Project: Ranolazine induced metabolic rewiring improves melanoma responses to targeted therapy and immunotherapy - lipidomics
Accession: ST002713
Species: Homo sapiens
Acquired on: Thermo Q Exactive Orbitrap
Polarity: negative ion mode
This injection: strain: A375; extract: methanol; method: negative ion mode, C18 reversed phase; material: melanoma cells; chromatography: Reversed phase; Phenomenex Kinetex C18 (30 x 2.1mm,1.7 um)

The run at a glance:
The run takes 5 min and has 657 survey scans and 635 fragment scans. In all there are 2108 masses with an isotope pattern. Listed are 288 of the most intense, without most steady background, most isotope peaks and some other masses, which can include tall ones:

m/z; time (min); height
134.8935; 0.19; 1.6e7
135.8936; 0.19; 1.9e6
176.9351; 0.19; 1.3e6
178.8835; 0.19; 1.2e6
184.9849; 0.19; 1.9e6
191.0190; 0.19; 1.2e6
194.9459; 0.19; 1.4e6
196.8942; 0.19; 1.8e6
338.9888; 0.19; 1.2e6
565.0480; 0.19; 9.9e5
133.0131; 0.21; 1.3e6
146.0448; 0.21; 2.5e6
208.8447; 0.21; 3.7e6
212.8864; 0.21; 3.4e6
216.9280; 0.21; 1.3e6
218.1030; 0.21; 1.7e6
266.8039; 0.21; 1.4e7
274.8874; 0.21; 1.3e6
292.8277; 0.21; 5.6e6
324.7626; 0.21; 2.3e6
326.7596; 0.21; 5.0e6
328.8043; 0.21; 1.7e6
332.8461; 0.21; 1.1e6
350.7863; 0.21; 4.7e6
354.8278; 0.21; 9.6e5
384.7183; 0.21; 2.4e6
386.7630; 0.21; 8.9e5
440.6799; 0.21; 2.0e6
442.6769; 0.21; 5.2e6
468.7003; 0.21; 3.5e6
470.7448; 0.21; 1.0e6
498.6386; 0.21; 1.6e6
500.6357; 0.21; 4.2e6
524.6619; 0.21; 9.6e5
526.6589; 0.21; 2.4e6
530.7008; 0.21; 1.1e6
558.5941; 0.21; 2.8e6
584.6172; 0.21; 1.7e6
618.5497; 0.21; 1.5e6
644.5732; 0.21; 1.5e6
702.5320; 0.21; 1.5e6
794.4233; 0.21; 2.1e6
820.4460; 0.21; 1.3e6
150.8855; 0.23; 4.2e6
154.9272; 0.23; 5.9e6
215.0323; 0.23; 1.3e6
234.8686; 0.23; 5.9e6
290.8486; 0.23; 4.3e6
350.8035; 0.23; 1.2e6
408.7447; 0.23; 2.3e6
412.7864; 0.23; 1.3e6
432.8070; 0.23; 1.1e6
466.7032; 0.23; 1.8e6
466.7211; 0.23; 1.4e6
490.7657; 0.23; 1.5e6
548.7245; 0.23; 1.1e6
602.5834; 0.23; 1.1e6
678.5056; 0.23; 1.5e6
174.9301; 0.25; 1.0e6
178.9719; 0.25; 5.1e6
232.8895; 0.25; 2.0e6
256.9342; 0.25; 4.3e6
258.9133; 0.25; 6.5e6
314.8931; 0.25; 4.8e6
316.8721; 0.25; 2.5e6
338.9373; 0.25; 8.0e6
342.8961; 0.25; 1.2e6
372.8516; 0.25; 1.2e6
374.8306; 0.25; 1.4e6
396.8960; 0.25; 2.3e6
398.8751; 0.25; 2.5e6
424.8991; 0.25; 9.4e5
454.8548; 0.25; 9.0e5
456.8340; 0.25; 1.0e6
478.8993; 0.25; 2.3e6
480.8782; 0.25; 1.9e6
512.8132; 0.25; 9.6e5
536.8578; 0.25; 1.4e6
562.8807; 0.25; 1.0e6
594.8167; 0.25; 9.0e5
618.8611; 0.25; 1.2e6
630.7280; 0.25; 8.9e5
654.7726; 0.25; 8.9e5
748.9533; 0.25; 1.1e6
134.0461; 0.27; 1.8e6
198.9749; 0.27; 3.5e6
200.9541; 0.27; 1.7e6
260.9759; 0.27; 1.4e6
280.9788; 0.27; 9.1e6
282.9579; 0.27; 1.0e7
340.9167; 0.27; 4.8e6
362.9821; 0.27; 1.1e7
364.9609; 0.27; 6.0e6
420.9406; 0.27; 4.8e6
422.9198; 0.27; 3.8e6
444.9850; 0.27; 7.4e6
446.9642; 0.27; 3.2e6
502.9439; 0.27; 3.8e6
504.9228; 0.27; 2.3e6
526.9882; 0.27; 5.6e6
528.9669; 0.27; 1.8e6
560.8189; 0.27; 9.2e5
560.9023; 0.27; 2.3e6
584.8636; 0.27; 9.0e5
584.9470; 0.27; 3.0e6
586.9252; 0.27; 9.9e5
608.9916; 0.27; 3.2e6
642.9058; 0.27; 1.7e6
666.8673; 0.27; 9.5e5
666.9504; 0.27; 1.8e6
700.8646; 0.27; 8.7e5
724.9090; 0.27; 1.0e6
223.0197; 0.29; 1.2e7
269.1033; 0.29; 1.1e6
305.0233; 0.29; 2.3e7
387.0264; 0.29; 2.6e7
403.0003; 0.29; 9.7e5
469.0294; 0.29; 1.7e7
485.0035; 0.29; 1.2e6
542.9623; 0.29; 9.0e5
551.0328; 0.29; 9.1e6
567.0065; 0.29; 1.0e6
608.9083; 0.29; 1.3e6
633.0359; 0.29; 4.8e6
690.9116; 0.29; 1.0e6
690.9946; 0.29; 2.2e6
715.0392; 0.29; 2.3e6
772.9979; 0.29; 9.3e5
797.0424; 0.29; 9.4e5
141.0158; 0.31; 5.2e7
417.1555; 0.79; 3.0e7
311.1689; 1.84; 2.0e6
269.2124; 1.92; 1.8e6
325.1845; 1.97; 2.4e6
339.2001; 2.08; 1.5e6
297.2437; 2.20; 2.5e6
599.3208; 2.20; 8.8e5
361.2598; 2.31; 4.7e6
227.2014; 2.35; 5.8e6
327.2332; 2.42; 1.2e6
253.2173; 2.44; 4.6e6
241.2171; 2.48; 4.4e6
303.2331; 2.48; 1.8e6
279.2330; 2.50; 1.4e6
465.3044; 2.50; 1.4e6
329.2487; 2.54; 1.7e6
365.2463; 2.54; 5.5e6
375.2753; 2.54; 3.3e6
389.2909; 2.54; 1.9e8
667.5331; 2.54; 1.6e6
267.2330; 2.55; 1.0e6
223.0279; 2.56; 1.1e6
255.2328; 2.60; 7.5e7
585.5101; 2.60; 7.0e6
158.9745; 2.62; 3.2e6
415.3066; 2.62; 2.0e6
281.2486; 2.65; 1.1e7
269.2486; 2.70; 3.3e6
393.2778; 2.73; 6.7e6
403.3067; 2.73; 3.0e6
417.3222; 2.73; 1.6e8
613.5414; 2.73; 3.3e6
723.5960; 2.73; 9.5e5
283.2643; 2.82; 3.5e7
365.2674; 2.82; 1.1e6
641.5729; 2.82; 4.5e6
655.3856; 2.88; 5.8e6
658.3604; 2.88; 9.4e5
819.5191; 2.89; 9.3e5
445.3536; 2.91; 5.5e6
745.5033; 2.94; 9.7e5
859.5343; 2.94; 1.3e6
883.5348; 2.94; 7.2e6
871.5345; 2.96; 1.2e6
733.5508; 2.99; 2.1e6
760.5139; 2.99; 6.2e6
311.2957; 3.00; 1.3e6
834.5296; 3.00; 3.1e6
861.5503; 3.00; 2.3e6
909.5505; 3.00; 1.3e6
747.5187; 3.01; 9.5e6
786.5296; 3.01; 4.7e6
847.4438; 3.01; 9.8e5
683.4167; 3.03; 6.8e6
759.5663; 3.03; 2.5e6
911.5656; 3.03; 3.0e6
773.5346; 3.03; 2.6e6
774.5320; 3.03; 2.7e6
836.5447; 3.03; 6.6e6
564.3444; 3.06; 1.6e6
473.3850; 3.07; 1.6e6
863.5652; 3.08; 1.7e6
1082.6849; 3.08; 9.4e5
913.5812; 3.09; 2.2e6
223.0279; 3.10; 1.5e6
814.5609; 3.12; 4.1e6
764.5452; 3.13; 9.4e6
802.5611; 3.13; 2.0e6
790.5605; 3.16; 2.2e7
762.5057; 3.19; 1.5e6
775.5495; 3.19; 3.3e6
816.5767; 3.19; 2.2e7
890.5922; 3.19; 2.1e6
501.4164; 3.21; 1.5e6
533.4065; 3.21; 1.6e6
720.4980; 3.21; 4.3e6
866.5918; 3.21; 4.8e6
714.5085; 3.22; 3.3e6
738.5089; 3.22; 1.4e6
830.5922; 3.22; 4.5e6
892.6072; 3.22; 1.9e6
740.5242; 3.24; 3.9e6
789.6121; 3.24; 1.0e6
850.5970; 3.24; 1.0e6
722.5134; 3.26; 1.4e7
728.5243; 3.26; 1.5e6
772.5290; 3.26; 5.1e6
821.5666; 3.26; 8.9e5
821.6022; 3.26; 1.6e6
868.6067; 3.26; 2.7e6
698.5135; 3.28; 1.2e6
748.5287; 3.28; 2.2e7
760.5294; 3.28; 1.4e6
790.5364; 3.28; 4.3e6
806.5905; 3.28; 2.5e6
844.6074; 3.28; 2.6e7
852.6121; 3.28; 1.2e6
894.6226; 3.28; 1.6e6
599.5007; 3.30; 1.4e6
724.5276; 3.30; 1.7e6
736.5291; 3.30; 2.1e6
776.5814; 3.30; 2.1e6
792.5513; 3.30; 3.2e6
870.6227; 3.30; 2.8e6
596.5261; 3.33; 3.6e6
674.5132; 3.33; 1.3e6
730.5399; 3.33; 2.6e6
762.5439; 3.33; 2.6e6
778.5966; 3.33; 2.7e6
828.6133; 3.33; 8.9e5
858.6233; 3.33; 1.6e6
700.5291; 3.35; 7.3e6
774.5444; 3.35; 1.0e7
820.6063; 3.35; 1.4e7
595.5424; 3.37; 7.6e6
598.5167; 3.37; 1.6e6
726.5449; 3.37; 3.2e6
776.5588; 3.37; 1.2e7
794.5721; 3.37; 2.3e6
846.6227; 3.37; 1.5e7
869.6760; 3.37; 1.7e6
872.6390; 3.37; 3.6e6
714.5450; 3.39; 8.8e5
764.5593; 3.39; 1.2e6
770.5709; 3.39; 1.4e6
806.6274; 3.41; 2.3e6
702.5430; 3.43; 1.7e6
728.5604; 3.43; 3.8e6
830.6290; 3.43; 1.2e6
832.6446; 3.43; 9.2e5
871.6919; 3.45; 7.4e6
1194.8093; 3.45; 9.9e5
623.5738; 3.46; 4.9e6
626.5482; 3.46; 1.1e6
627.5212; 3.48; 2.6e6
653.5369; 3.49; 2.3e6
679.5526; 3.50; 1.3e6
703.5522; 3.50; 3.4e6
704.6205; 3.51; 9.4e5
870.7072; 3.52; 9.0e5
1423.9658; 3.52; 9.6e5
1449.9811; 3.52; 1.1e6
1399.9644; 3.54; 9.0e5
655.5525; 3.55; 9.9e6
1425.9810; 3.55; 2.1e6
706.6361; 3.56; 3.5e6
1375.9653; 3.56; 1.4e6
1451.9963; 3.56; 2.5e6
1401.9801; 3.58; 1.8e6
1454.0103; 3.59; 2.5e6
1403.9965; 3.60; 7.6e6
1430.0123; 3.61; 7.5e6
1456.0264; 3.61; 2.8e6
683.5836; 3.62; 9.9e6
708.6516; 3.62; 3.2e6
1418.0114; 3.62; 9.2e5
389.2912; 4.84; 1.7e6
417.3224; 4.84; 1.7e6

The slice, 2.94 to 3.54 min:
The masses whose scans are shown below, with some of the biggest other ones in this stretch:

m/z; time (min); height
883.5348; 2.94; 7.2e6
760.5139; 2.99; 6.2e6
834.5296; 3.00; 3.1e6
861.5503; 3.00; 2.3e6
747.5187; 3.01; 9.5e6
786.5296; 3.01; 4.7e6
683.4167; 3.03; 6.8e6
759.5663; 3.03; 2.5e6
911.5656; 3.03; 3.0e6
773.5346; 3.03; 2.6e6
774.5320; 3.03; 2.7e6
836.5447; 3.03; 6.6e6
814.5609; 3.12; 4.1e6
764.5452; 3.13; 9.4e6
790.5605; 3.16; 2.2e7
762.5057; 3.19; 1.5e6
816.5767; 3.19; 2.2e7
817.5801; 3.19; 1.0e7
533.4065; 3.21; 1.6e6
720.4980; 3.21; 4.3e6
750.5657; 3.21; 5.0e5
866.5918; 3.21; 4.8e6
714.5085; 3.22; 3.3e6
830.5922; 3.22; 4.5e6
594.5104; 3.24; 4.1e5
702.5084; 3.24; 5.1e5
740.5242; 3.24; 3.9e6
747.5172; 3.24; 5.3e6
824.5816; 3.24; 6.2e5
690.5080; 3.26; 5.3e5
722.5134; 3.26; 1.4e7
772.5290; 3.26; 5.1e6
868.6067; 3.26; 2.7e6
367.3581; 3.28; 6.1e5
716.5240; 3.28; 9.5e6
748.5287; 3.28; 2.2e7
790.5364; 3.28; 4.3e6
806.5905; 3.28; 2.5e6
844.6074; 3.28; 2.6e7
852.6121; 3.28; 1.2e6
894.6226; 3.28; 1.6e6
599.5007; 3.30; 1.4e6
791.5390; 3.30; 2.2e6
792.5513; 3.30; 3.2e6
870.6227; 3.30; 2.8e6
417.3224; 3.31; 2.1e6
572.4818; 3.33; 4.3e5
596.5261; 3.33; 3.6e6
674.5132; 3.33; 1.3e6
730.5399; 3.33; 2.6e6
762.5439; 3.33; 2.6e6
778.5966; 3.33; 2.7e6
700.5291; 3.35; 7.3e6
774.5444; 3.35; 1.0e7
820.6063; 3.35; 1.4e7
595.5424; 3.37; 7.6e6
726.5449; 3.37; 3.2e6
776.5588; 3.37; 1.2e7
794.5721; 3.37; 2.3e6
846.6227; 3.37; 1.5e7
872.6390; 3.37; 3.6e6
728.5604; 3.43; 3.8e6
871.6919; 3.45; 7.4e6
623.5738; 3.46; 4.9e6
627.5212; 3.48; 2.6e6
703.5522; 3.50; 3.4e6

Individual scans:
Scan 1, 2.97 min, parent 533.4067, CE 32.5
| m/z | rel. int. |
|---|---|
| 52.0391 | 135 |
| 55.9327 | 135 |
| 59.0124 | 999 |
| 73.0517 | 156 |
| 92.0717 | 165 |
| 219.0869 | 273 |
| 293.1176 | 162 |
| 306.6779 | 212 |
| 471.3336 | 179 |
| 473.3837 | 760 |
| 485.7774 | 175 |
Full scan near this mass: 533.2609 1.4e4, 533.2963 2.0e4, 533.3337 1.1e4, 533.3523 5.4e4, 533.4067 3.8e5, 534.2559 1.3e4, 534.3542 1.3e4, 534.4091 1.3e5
Losses from the precursor: C2H4O2 to 473.3837. No confident formula. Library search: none.

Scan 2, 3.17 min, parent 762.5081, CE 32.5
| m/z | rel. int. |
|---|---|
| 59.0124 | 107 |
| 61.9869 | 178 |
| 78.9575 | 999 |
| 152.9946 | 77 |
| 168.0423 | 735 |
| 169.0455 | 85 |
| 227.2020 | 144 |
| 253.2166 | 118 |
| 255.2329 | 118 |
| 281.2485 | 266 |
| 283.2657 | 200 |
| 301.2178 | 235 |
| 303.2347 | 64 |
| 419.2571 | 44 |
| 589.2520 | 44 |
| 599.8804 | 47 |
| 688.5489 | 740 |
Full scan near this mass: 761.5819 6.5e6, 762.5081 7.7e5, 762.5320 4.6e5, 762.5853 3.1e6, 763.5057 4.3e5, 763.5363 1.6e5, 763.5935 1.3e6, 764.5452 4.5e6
Best ion formula, uncertain: C43H73NO8P-. The spectrum may be mixed.

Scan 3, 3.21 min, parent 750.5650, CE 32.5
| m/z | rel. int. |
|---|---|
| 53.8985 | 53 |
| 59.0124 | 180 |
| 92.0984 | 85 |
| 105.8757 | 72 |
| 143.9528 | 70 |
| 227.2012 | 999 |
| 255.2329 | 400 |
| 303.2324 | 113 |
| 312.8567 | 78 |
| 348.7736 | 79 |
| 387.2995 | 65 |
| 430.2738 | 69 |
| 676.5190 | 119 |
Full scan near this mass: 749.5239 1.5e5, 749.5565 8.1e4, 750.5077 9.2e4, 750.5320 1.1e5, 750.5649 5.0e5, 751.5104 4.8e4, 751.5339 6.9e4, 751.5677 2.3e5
Ion C40H81NO9P-, likely [M+CH3COO]- of C38H78NO7P; structure open. This scan alone may not settle the call.
Peak assignments:
- 227.2012: C14H27O2-
- 255.2329: C16H31O2-
- 303.2324: C20H31O2-

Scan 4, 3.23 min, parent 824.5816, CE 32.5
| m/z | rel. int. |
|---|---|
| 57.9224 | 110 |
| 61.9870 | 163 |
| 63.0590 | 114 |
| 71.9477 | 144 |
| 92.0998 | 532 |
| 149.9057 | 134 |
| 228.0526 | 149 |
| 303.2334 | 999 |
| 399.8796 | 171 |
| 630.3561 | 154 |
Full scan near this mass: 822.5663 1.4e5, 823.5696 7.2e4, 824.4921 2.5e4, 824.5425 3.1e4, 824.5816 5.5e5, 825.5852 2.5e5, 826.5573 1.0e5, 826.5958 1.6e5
Best ion formula, uncertain: C46H83NO9P-. Some main peaks are unassigned, so the spectrum may be mixed.

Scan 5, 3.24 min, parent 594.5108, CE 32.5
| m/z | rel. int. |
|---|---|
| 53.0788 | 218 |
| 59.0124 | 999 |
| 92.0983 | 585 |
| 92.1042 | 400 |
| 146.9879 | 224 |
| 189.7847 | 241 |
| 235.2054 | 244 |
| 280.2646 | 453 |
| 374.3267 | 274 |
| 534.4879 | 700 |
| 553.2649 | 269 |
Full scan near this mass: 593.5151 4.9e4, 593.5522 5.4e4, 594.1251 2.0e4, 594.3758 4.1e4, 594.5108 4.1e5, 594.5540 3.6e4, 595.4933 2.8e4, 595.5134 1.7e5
Best ion formula, uncertain: C36H68NO5-.

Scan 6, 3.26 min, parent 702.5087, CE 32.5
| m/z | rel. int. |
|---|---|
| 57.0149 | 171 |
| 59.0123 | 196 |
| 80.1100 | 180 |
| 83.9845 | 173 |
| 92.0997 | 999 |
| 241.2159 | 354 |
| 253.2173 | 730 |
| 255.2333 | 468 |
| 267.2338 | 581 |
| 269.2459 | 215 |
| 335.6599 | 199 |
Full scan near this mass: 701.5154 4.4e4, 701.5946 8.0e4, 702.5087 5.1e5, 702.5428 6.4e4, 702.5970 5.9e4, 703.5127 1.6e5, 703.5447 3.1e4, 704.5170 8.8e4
The ion is C38H73NO8P-.

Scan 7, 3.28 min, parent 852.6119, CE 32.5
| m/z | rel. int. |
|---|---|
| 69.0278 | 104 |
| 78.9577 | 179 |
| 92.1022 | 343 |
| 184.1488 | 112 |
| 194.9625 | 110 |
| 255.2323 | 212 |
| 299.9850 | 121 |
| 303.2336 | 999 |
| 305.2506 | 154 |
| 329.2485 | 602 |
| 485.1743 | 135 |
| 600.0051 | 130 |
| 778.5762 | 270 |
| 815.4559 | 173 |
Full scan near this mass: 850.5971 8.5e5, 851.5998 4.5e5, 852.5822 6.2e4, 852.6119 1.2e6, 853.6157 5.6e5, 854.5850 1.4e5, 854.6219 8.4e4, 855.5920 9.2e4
Best ion formula, uncertain: C48H87NO9P-. Likely class: Glycerophospholipids.
Peak assignments:
- 255.2323: C16H31O2-
- 303.2336: C20H31O2-
- 329.2485: C22H33O2-
- 778.5762: C45H81NO7P-

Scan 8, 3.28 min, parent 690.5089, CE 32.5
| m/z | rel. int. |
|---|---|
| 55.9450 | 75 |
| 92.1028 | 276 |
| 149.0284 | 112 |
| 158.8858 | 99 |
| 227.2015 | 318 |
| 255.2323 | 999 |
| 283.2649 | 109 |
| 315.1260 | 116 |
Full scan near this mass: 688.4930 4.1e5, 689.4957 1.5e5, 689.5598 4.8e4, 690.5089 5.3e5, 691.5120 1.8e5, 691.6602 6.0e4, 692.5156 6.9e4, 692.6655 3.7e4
Ion C37H73NO8P-, likely [M-H]- of C37H74NO8P; structure open.
Peak assignments:
- 227.2015: C14H27O2-
- 255.2323: C16H31O2-
- 283.2649: C18H35O2-

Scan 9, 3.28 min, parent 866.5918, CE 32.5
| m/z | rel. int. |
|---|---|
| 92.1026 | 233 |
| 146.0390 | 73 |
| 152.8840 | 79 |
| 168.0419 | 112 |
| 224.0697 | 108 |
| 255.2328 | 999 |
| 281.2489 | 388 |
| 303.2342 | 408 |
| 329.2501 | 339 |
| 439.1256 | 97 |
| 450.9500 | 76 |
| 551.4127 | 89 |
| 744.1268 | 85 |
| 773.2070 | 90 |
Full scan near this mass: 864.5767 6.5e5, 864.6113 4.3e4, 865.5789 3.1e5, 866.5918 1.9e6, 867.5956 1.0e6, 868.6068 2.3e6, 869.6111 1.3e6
Ion C48H85NO10P-, likely [M+CH3COO]- of C46H82NO8P; structure open.
Peak assignments:
- 168.0419: C8H8O4-•
- 224.0697: C7H15NO5P-
- 255.2328: C16H31O2-
- 281.2489: C18H33O2-

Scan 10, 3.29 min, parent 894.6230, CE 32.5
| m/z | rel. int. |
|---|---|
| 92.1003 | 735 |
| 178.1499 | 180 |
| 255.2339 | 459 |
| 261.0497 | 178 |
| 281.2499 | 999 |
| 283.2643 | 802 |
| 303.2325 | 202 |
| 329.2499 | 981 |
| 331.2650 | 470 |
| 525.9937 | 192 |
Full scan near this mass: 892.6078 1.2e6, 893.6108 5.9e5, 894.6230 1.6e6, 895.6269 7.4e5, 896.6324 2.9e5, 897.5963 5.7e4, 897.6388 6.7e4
The ion is C48H90NNaO10P-. This ion alone may not settle the call.

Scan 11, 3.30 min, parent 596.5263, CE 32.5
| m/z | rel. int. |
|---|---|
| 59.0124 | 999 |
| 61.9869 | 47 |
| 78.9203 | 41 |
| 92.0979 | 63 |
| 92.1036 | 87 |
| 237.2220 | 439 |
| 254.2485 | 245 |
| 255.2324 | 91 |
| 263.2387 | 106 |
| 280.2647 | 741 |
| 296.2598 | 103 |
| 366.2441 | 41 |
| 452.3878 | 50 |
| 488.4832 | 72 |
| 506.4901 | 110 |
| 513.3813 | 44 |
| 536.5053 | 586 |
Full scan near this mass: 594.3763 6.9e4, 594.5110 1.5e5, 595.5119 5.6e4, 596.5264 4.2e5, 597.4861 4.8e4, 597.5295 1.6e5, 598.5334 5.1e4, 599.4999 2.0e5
Tentatively the lipid Cer 34:1;O2 (C34H67NO3, [M+CH3COO]-).
Peak assignments:
- 237.2220: C16H29O-
- 254.2485: C16H32NO-
- 255.2324: C16H31O2-
- 263.2387: C18H31O-
- 280.2647: C18H34NO-
- 296.2598: C18H34NO2-
- 488.4832: C33H62NO-
- 536.5053: C34H66NO3-

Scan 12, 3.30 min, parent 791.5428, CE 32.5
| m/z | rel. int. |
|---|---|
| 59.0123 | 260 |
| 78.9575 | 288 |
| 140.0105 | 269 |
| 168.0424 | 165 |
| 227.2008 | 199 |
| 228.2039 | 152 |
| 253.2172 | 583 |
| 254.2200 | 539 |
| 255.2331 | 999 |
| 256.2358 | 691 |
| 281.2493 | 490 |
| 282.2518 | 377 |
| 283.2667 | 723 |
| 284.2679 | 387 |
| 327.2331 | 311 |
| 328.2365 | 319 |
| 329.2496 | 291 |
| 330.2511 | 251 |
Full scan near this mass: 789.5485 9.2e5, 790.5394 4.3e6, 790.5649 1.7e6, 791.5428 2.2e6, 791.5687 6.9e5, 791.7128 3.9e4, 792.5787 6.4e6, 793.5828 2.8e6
Best ion formula, uncertain: C45H77NO8P-. The selected precursor is its M+1 isotope peak.

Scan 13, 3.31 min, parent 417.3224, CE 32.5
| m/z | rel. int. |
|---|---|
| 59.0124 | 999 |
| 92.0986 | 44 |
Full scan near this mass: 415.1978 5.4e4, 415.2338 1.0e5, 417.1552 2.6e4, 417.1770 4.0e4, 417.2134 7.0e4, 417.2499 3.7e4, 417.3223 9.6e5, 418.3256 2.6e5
Best ion formula, uncertain: C23H45O6-. This scan alone may not settle the call.

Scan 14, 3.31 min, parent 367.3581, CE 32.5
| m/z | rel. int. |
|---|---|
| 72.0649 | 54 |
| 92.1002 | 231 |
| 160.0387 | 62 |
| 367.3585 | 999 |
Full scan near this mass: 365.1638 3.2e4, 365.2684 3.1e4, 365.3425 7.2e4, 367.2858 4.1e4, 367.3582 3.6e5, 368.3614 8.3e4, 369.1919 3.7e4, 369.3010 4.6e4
The ion is C24H47O2-.

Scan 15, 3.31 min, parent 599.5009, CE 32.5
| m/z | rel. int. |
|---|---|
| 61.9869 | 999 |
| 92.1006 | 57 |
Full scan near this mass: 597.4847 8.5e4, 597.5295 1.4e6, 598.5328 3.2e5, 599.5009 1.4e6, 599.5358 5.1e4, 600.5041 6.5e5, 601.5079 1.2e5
Appears at about the same time as scan 11, and the two masses fit one molecule, C34H67NO3, as [M+CH3COO]- there and [M+NO3]- here. Without that clue: Likely inorganic or metal-containing ion.

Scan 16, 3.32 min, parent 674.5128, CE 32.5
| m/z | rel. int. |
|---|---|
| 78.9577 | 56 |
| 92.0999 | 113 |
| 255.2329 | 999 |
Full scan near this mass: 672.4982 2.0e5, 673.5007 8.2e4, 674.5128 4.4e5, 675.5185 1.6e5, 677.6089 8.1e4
Likely the lipid PE O-32:1 (C37H74NO7P, [M-H]-). This scan alone may not settle the call.
Peak assignments:
- 255.2329: C16H31O2-

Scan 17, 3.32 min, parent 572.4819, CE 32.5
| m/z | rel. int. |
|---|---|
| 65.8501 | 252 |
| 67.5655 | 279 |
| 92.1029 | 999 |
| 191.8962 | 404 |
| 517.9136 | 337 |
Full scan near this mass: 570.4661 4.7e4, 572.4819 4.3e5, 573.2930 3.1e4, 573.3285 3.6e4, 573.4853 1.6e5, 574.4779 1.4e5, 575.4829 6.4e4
Appears at about the same time as scan 11, and the two masses fit one molecule, C34H67NO3, as [M+CH3COO]- there and [M+Cl]- here. The ion is then C34H67ClNO3-.

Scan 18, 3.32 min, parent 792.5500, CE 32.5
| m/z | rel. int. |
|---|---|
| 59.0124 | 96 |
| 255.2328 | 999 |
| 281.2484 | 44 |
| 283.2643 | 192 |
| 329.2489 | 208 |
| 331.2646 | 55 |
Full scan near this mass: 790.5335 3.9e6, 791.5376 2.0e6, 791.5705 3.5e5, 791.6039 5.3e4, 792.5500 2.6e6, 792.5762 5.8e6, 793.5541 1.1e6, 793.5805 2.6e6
Tentatively the lipid PE 38:2 (C43H82NO8P, [M+Na-2H]-). This ion alone may not settle the call. The spectrum may be mixed.
Peak assignments:
- 255.2328: C16H31O2-
- 281.2484: C18H33O2-
- 283.2643: C18H35O2-
- 329.2489: C22H33O2-
- 331.2646: C22H35O2-

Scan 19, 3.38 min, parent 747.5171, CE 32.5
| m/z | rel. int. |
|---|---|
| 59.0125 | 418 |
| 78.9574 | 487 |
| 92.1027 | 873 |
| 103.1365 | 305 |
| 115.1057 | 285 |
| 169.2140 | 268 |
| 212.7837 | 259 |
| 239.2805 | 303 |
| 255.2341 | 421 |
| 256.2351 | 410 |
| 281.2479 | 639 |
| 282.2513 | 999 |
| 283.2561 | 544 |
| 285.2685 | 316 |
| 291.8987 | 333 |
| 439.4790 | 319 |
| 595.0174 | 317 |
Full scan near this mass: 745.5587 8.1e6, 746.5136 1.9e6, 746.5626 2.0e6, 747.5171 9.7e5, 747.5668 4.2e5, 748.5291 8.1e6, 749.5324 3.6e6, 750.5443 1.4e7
The ion is C40H76O10P-. This scan alone may not settle the call. Some main peaks are unassigned, so the spectrum may be mixed.

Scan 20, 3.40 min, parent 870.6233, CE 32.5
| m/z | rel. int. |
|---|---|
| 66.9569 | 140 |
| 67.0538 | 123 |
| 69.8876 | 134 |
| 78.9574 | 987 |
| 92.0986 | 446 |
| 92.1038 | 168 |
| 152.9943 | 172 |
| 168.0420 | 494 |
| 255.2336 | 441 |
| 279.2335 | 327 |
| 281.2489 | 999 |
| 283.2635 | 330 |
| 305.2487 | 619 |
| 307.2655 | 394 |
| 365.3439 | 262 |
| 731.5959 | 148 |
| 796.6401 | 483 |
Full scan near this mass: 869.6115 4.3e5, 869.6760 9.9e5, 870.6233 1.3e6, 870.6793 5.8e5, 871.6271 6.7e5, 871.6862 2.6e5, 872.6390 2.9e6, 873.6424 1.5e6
Best ion formula, uncertain: C48H89NO10P-.
Peak assignments:
- 168.0420: C8H8O4-•
- 255.2336: C16H31O2-
- 279.2335: C18H31O2-
- 281.2489: C18H33O2-
- 283.2635: C18H35O2-
- 305.2487: C20H33O2-
- 731.5959: C42H84O7P-

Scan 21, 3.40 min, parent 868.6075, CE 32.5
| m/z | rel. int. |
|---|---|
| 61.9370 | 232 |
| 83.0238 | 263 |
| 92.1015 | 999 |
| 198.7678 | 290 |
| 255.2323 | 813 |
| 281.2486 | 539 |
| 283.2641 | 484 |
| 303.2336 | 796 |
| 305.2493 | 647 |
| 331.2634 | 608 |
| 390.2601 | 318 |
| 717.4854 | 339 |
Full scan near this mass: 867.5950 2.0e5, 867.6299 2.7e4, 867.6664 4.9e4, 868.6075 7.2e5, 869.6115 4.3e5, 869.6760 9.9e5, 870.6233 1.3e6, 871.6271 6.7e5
The ion is C48H87NO10P-. Likely class: Glycerophospholipids.
Peak assignments:
- 255.2323: C16H31O2-
- 281.2486: C18H33O2-
- 283.2641: C18H35O2-
- 303.2336: C20H31O2-
- 305.2493: C20H33O2-
- 331.2634: C22H35O2-

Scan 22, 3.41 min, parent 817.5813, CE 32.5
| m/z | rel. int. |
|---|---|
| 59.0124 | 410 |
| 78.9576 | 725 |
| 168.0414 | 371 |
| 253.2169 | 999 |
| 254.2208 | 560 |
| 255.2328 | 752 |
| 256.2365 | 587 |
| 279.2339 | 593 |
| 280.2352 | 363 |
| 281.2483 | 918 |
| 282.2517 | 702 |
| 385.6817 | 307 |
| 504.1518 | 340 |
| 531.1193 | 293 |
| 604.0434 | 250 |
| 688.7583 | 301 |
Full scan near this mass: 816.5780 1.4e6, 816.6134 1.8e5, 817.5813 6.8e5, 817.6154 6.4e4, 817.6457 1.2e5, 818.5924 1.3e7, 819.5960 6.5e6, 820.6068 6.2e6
The ion is C44H83NO10P-. The selected precursor is its M+1 isotope peak.

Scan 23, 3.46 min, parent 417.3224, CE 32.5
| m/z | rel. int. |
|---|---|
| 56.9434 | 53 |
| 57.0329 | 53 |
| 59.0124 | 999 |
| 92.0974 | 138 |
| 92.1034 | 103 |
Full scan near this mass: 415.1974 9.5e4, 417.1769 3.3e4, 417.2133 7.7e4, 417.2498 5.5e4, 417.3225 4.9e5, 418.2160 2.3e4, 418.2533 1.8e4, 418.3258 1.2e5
Best ion formula, uncertain: C23H45O6-. This scan alone may not settle the call.

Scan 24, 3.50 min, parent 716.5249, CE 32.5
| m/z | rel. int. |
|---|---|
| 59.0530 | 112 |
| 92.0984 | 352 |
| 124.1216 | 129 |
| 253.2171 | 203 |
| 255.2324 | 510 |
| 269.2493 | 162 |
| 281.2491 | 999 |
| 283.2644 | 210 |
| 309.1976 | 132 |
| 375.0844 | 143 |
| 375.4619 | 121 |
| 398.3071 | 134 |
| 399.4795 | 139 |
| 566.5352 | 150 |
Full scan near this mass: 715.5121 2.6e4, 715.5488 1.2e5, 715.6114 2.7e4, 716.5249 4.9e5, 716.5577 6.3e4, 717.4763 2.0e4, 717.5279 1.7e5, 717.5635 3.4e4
Likely the lipid PE 34:1 (C39H76NO8P, [M-H]-).
Peak assignments:
- 253.2171: C16H29O2-
- 255.2324: C16H31O2-
- 269.2493: C17H33O2-
- 281.2491: C18H33O2-
- 283.2644: C18H35O2-

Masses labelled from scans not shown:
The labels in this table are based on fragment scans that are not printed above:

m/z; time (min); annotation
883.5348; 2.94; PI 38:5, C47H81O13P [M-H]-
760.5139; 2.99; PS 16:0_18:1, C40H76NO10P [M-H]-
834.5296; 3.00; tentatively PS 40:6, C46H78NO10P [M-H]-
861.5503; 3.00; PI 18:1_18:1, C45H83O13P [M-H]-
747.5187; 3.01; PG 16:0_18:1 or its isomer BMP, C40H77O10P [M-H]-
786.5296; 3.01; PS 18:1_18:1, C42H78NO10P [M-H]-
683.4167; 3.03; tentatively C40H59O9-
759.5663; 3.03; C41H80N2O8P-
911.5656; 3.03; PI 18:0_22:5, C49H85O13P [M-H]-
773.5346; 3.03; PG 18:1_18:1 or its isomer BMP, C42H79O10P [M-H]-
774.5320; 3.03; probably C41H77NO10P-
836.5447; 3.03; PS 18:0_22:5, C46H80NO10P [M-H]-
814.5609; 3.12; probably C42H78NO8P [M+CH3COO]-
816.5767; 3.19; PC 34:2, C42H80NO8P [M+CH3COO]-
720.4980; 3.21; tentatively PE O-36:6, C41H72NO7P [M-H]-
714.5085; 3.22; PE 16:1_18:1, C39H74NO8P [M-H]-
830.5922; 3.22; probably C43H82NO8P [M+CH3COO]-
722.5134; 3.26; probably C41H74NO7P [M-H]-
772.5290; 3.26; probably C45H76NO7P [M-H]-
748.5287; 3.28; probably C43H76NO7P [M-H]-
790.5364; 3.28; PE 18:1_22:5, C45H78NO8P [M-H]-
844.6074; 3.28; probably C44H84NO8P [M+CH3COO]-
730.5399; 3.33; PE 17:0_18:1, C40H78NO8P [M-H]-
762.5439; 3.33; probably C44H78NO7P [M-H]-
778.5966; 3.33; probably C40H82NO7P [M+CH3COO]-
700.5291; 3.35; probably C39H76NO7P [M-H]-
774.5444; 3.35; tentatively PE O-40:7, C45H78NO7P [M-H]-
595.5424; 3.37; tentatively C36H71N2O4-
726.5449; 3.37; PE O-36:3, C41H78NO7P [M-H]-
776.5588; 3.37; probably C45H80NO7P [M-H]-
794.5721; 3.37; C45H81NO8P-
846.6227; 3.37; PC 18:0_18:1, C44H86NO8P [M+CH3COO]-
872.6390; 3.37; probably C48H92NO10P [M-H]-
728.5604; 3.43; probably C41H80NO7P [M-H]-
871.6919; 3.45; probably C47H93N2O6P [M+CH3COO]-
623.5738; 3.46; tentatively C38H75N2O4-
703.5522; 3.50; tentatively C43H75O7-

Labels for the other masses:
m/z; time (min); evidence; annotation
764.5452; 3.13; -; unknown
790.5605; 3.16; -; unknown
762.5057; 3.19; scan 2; tentatively C43H73NO8P- (the spectrum may be mixed)
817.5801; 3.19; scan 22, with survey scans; probably an isotope peak of 816.5767
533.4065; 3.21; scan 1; unknown
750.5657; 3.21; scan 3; probably C38H78NO7P [M+CH3COO]-
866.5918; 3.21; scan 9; probably C46H82NO8P [M+CH3COO]-
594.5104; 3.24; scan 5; tentatively C36H68NO5-
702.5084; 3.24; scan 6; probably C38H73NO8P-
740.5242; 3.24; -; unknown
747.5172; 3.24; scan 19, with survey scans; probably an isotope peak of 746.5136, and not the ion that its scan alone suggests
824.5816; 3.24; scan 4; tentatively C46H83NO9P- (the spectrum may be mixed)
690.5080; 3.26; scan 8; probably C37H74NO8P [M-H]-
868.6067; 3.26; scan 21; C48H87NO10P-
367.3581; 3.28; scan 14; probably C24H47O2-
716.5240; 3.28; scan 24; likely PE 34:1, C39H76NO8P [M-H]-
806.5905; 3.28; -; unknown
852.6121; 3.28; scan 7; tentatively C48H87NO9P-
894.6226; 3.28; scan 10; probably C48H90NNaO10P-
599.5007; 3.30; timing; probably [M+NO3]- of the molecule that gives 596.5261 (tentatively Cer 34:1;O2)
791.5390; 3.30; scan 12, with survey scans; probably an isotope peak of 790.5364
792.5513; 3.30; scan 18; tentatively PE 38:2, C43H82NO8P [M+Na-2H]- (the spectrum may be mixed)
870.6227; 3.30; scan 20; tentatively C48H89NO10P-
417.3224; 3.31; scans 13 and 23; tentatively C23H45O6-
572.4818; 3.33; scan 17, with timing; probably [M+Cl]- of the molecule that gives 596.5261 (tentatively Cer 34:1;O2)
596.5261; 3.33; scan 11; tentatively Cer 34:1;O2, C34H67NO3 [M+CH3COO]-
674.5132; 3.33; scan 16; likely PE O-32:1, C37H74NO7P [M-H]-
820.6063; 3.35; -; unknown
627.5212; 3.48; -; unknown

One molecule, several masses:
- At 3.33 min, 3 masses probably come from one molecule, tentatively Cer 34:1;O2 (C34H67NO3): 596.5261 [M+CH3COO]-, 572.4818 [M+Cl]- and 599.5007 [M+NO3]-.